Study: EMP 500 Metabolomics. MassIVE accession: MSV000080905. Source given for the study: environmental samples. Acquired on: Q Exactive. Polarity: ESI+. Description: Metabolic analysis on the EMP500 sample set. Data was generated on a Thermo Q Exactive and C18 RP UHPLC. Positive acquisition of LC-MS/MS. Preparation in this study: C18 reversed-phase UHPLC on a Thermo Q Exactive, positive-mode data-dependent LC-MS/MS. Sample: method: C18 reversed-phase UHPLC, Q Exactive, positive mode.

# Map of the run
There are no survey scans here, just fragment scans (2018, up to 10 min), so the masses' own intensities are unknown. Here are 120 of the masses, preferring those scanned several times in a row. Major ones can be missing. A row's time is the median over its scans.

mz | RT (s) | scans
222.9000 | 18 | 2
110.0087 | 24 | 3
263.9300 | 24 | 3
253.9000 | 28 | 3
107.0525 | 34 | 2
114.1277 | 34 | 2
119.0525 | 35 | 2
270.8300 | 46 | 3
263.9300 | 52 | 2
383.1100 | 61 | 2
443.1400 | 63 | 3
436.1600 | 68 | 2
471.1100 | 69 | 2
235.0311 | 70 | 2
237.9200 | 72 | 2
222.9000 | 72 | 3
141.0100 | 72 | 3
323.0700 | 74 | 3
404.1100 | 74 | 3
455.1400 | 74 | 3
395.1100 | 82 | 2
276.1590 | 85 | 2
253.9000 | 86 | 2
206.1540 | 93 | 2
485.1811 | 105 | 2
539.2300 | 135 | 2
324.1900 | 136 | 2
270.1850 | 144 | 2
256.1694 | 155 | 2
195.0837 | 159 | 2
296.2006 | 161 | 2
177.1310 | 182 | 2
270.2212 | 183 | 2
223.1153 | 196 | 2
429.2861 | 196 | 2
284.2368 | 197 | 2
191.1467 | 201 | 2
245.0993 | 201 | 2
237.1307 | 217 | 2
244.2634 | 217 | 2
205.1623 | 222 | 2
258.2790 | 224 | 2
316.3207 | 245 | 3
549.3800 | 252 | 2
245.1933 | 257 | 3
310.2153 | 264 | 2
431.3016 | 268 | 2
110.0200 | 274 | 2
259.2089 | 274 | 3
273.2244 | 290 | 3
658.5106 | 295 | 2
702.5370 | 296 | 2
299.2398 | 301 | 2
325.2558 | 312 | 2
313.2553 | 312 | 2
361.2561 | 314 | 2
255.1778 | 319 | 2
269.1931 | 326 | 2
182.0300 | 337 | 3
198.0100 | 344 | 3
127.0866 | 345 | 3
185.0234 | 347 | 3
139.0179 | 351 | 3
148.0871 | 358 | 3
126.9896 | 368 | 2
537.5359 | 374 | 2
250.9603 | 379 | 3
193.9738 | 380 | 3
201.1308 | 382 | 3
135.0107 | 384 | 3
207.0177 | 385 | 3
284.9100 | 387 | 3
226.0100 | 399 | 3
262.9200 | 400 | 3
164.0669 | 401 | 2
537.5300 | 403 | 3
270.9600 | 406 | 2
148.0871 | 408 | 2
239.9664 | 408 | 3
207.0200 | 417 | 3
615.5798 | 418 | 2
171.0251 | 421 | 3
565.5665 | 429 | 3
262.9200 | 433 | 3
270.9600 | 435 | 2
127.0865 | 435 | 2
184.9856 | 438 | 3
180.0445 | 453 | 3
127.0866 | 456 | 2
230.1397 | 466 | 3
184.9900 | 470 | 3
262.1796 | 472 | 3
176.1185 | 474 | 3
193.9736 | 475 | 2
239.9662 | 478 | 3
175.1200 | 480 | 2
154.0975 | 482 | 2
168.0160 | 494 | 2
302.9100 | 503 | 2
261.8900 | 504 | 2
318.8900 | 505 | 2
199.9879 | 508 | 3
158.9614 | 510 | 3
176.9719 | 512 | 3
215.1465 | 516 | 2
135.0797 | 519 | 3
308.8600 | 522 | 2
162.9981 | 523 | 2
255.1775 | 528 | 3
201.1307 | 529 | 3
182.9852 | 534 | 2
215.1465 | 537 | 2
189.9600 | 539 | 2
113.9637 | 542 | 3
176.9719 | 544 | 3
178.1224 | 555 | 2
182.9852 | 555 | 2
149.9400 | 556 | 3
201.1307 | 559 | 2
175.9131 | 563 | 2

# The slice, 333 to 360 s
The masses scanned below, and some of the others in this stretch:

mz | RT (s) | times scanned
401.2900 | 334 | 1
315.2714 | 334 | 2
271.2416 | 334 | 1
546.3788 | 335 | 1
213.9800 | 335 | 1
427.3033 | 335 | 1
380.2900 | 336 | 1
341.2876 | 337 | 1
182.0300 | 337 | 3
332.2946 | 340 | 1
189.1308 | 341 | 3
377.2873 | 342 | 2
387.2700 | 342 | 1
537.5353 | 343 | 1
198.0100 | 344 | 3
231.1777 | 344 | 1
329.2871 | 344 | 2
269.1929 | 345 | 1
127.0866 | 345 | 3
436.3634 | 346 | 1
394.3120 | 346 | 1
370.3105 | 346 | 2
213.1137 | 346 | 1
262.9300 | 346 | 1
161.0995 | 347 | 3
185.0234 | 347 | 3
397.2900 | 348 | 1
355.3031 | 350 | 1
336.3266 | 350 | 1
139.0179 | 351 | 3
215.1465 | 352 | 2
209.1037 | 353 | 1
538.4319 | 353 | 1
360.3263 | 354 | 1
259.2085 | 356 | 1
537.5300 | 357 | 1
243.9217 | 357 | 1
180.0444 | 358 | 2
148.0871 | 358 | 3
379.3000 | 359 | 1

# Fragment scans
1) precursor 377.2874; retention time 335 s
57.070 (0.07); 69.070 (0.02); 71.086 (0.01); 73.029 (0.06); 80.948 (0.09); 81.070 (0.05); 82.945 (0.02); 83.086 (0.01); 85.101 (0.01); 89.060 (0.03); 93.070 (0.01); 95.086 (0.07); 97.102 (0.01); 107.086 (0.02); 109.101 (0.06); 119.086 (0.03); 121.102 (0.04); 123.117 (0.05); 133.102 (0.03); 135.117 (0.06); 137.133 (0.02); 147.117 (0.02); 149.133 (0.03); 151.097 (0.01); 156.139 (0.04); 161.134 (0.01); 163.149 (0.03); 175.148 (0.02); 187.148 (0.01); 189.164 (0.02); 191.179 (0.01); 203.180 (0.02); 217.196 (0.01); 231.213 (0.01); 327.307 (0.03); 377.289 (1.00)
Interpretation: Small ions: 163.149 C12H19+, 151.097 C6H15O4+, 149.133 C11H17+, 147.117 C11H15+, 137.133 C10H17+, 135.117 C10H15+, 133.102 C10H13+, 123.117 C9H15+, 121.102 C9H13+, 119.086 C9H11+, 109.101 C8H13+, 107.086 C8H11+, 97.102 C7H13+, 95.086 C7H11+, 93.070 C7H9+, 89.060 C4H9O2+, 85.101 C6H13+, 83.086 C6H11+, 81.070 C6H9+, 73.029 C3H5O2+, 71.086 C5H11+, 69.070 C5H9+, 57.070 C4H9+. Commonly read as 89.060 (polyethylene glycol unit), though other structures fit. Formula: undetermined. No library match.

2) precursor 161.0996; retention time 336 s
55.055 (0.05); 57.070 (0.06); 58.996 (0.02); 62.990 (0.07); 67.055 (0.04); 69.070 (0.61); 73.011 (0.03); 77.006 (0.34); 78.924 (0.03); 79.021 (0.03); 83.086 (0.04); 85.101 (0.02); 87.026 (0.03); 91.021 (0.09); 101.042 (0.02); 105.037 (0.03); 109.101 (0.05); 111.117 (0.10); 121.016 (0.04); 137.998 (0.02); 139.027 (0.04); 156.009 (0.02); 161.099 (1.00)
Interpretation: Ion C8H17OS+, likely [M+H]+ of C8H16OS; structure open. (p = 0.85).
Chance of each structure for C8H16OS [M+H]+: 1-sulfinyloctane, CCCCCCCC=S=O (22%); 3-butyl-1-oxido-2,3,4,5-tetrahydrothiophen-1-ium, CCCCC1CC[S+]([O-])C1 (4%); 2,4,6-trimethylthiane 1-oxide, CC1CC(C)S(=O)C(C)C1 (4%); none of these (70%)
Peaks: 55.055 C4H7+ (C4H10OS lost); 57.070 C4H9+ (C4H8OS lost); 62.990 CH3OS+ (C7H14 lost); 67.055 C5H7+; 69.070 C5H9+ (C3H8OS lost); 73.011 C3H5S+ (C5H12O lost); 77.006 C2H5OS+ (C6H12 lost); 79.021 C2H7OS+ (C6H10 lost); 83.086 C6H11+ (C2H6OS lost); 87.026 C4H7S+ (C4H10O lost); 91.021 C3H7OS+ (C5H10 lost); 105.037 C4H9OS+ (C4H8 lost); 109.101 C8H13+; 111.117 C8H15+ (H2OS lost); 161.099 C8H17OS+ (precursor)

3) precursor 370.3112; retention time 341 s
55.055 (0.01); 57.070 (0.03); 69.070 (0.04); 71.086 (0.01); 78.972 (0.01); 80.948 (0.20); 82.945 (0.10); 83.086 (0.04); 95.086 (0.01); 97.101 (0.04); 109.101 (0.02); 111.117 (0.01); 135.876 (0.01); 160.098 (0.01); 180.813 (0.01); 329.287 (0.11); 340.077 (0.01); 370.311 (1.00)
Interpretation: Ion formula probably C25H40NO+. May be an in-source fragment.

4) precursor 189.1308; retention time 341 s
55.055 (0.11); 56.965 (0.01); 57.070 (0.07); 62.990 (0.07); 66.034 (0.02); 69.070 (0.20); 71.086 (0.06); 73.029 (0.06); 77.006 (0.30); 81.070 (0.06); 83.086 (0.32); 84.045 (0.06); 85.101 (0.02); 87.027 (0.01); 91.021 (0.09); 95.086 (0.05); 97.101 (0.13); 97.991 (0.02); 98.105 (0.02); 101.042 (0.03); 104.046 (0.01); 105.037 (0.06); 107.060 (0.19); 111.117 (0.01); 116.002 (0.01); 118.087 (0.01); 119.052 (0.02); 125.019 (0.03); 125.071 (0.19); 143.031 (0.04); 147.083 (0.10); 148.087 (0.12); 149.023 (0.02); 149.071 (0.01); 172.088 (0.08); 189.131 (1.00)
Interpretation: Ion C10H21OS+, likely [M+H]+ of C10H20OS; structure open. (p = 0.90).
Peaks: 55.055 C4H7+ (C6H14OS lost); 57.070 C4H9+ (C6H12OS lost); 62.990 CH3OS+ (C9H18 lost); 69.070 C5H9+ (C5H12OS lost); 71.086 C5H11+ (C5H10OS lost); 77.006 C2H5OS+ (C8H16 lost); 81.070 C6H9+; 83.086 C6H11+ (C4H10OS lost); 85.101 C6H13+ (C4H8OS lost); 91.021 C3H7OS+ (C7H14 lost); 95.086 C7H11+; 97.101 C7H13+ (C3H8OS lost); 101.042 C5H9S+ (C5H12O lost); 105.037 C4H9OS+ (C6H12 lost); 119.052 C5H11OS+ (C5H10 lost); 147.083 C7H15OS+ (C3H6 lost); 189.131 C10H21OS+ (precursor)

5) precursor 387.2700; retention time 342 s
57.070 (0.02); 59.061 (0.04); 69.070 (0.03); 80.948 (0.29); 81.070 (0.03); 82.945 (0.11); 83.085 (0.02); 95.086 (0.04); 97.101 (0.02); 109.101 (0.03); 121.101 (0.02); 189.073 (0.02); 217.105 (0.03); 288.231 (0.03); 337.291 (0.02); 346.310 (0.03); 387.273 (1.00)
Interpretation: Small ions: 109.101 C8H13+, 97.101 C7H13+, 95.086 C7H11+, 83.085 C6H11+, 81.070 C6H9+, 69.070 C5H9+, 59.061 C2H7N2+, 57.070 C4H9+. Formula: undetermined. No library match.

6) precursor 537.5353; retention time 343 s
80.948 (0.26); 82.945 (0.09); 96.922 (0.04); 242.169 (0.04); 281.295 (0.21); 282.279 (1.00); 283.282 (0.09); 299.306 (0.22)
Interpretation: Tentatively N-[2-(hexadecanoylamino)ethyl]hexadecanamide, CCCCCCCCCCCCCCCC(=O)NCCNC(=O)CCCCCCCCCCCCCCC or a related isomer (C34H68N2O2, [M+H]+). A better scan would help confirm this. (p = 0.63).
Peaks: 281.295 C18H37N2+; 282.279 C18H36NO+; 299.306 C18H39N2O+

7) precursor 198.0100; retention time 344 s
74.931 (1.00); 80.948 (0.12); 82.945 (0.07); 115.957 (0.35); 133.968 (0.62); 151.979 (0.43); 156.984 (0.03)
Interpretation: Reads as inorganic or metal-containing ion. (p = 0.80)

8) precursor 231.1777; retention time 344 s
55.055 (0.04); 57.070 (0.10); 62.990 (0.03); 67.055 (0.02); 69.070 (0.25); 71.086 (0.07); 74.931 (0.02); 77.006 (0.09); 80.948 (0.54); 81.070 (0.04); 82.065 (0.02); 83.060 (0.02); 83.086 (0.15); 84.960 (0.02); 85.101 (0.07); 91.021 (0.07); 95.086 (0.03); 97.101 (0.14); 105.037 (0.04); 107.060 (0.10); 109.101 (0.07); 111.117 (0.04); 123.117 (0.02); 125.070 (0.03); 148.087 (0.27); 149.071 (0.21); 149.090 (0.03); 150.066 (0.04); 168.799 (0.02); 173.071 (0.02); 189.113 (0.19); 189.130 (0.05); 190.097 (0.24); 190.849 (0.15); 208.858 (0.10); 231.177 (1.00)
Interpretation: Ion formula probably C13H27OS+. The call may need more than this one scan.

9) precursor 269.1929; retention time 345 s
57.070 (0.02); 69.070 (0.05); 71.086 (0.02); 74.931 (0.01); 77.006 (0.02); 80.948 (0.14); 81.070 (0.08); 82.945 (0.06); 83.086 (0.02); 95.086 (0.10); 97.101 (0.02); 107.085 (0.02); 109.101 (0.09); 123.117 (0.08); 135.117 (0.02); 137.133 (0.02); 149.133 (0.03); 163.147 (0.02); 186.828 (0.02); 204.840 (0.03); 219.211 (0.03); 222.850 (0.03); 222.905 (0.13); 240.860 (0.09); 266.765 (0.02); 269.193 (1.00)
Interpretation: Small ions: 149.133 C11H17+, 137.133 C10H17+, 135.117 C10H15+, 123.117 C9H15+, 109.101 C8H13+, 107.085 C8H11+, 97.101 C7H13+, 95.086 C7H11+, 83.086 C6H11+, 81.070 C6H9+, 71.086 C5H11+, 69.070 C5H9+, 57.070 C4H9+. Formula: undetermined. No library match.

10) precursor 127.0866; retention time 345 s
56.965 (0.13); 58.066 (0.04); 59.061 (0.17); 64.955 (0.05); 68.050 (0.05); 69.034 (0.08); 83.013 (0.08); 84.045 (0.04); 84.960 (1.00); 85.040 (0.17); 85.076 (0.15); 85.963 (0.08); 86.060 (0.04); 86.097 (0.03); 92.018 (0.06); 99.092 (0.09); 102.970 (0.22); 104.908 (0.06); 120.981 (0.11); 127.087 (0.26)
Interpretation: Ion C6H11N2O+, likely [M+H]+ of C6H10N2O; structure open.

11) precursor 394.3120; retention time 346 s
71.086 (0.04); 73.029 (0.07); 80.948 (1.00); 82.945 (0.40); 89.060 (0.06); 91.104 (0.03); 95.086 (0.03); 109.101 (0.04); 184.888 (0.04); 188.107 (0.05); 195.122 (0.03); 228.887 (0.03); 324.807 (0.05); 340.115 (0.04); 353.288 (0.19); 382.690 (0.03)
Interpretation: Small ions: 89.060 C4H9O2+, 73.029 C3H5O2+. Formula: undetermined. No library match.

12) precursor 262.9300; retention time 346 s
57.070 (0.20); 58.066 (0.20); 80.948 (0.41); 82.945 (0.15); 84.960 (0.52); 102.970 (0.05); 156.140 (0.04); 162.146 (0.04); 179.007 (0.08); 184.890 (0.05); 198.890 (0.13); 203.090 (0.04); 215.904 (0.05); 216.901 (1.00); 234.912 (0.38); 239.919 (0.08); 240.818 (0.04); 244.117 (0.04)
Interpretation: Reads as inorganic or metal-containing ion. (p = 0.80)

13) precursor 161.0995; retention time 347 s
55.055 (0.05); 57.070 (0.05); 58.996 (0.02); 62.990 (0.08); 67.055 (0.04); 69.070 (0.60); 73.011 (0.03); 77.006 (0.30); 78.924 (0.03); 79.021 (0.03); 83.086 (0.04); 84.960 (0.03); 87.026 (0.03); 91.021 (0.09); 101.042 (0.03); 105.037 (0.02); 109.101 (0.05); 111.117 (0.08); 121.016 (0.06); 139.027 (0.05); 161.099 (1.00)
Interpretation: Ion C8H17OS+, likely [M+H]+ of C8H16OS; structure open. (p = 0.85).
Chance of each structure for C8H16OS [M+H]+: 1-sulfinyloctane, CCCCCCCC=S=O (22%); 3-butyl-1-oxido-2,3,4,5-tetrahydrothiophen-1-ium, CCCCC1CC[S+]([O-])C1 (4%); 2,4,6-trimethylthiane 1-oxide, CC1CC(C)S(=O)C(C)C1 (4%); none of these (70%)
Peaks: 55.055 C4H7+ (C4H10OS lost); 57.070 C4H9+ (C4H8OS lost); 62.990 CH3OS+ (C7H14 lost); 67.055 C5H7+; 69.070 C5H9+ (C3H8OS lost); 73.011 C3H5S+ (C5H12O lost); 77.006 C2H5OS+ (C6H12 lost); 79.021 C2H7OS+ (C6H10 lost); 83.086 C6H11+ (C2H6OS lost); 87.026 C4H7S+ (C4H10O lost); 91.021 C3H7OS+ (C5H10 lost); 101.042 C5H9S+ (C3H8O lost); 109.101 C8H13+; 111.117 C8H15+ (H2OS lost); 161.099 C8H17OS+ (precursor)

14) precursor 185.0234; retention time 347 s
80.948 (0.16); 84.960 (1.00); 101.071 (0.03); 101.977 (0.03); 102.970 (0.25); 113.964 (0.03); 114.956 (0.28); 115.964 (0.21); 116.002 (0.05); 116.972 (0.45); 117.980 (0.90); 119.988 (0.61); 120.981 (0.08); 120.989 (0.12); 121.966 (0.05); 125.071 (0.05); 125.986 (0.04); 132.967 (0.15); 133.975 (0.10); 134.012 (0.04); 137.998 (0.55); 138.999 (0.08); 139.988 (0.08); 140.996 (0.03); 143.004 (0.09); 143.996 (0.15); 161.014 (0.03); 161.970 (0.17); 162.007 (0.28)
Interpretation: Reads as inorganic or metal-containing ion. (p = 0.80)

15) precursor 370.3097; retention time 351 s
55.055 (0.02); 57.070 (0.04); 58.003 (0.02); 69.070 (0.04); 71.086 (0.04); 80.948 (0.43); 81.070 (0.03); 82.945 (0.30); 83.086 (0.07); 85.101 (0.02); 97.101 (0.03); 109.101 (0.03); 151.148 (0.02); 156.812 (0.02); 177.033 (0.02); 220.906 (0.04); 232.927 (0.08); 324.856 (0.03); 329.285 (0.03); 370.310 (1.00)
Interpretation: Small ions: 151.148 C11H19+, 109.101 C8H13+, 97.101 C7H13+, 83.086 C6H11+, 81.070 C6H9+, 71.086 C5H11+, 69.070 C5H9+, 57.070 C4H9+. Formula: undetermined. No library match.

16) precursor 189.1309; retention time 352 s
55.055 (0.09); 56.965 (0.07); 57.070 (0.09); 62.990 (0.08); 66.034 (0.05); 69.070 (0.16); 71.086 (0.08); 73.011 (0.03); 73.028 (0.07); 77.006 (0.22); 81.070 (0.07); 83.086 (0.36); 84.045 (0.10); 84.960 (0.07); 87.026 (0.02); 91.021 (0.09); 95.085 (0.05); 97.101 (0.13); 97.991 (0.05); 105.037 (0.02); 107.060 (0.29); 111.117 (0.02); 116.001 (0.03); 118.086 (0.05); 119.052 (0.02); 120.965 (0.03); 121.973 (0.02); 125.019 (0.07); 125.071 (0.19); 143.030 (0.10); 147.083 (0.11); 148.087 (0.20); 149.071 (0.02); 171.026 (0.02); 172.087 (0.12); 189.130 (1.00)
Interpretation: Ion C10H21OS+, likely [M+H]+ of C10H20OS; structure open. (p = 0.88).
Peaks: 55.055 C4H7+ (C6H14OS lost); 57.070 C4H9+ (C6H12OS lost); 62.990 CH3OS+ (C9H18 lost); 69.070 C5H9+ (C5H12OS lost); 71.086 C5H11+ (C5H10OS lost); 73.011 C3H5S+ (C7H16O lost); 77.006 C2H5OS+ (C8H16 lost); 81.070 C6H9+; 83.086 C6H11+ (C4H10OS lost); 87.026 C4H7S+ (C6H14O lost); 91.021 C3H7OS+ (C7H14 lost); 95.085 C7H11+; 97.101 C7H13+ (C3H8OS lost); 105.037 C4H9OS+ (C6H12 lost); 111.117 C8H15+ (C2H6OS lost); 119.052 C5H11OS+ (C5H10 lost); 147.083 C7H15OS+ (C3H6 lost); 189.130 C10H21OS+ (precursor)

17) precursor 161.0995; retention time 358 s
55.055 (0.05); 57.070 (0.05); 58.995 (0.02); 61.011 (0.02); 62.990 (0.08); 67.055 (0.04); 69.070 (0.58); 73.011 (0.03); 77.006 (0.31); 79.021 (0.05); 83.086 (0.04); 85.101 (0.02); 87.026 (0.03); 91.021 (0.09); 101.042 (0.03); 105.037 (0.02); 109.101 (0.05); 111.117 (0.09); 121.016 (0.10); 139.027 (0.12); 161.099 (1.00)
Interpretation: Ion C8H17OS+, likely [M+H]+ of C8H16OS; structure open. (p = 0.85).
Chance of each structure for C8H16OS [M+H]+: 1-sulfinyloctane, CCCCCCCC=S=O (22%); 3-butyl-1-oxido-2,3,4,5-tetrahydrothiophen-1-ium, CCCCC1CC[S+]([O-])C1 (4%); 2,4,6-trimethylthiane 1-oxide, CC1CC(C)S(=O)C(C)C1 (4%); none of these (70%)
Peaks: 55.055 C4H7+ (C4H10OS lost); 57.070 C4H9+ (C4H8OS lost); 62.990 CH3OS+ (C7H14 lost); 67.055 C5H7+; 69.070 C5H9+ (C3H8OS lost); 73.011 C3H5S+ (C5H12O lost); 77.006 C2H5OS+ (C6H12 lost); 79.021 C2H7OS+ (C6H10 lost); 83.086 C6H11+ (C2H6OS lost); 87.026 C4H7S+ (C4H10O lost); 91.021 C3H7OS+ (C5H10 lost); 101.042 C5H9S+ (C3H8O lost); 109.101 C8H13+; 111.117 C8H15+ (H2OS lost); 161.099 C8H17OS+ (precursor)

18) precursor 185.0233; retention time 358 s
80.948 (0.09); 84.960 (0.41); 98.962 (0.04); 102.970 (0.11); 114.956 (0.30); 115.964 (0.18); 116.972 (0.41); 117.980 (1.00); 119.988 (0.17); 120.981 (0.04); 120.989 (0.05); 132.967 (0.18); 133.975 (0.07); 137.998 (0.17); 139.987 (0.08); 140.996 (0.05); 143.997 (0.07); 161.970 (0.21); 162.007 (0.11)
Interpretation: Reads as inorganic or metal-containing ion. (p = 0.80)

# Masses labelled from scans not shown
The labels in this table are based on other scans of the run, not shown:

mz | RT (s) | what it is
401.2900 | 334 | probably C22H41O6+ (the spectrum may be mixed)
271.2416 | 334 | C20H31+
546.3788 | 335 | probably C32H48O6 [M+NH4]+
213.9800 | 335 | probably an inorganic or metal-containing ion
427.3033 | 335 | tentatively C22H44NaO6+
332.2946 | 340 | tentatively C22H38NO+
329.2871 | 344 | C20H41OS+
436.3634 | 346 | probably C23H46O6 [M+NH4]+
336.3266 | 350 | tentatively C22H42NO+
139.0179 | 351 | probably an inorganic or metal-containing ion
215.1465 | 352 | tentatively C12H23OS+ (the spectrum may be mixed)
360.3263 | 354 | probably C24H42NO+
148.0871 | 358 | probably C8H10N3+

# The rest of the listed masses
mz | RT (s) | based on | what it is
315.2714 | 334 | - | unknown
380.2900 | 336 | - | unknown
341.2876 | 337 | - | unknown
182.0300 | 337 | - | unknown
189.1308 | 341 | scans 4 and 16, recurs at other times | probably C10H20OS [M+H]+ (perhaps background, or a peak's tail)
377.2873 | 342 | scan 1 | unknown
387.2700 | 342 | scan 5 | unknown
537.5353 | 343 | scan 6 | tentatively N-[2-(hexadecanoylamino)ethyl]hexadecanamide or an isomer, C34H68N2O2 [M+H]+, usually a lab contaminant
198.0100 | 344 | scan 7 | probably an inorganic or metal-containing ion
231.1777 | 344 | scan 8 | tentatively C13H27OS+
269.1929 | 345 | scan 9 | unknown
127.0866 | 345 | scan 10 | probably C6H10N2O [M+H]+
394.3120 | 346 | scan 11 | unknown
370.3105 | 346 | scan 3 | tentatively C25H40NO+
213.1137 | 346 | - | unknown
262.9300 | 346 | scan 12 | probably an inorganic or metal-containing ion
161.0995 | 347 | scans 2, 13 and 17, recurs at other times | probably C8H16OS [M+H]+ (perhaps background, or a peak's tail)
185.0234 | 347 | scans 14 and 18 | probably an inorganic or metal-containing ion
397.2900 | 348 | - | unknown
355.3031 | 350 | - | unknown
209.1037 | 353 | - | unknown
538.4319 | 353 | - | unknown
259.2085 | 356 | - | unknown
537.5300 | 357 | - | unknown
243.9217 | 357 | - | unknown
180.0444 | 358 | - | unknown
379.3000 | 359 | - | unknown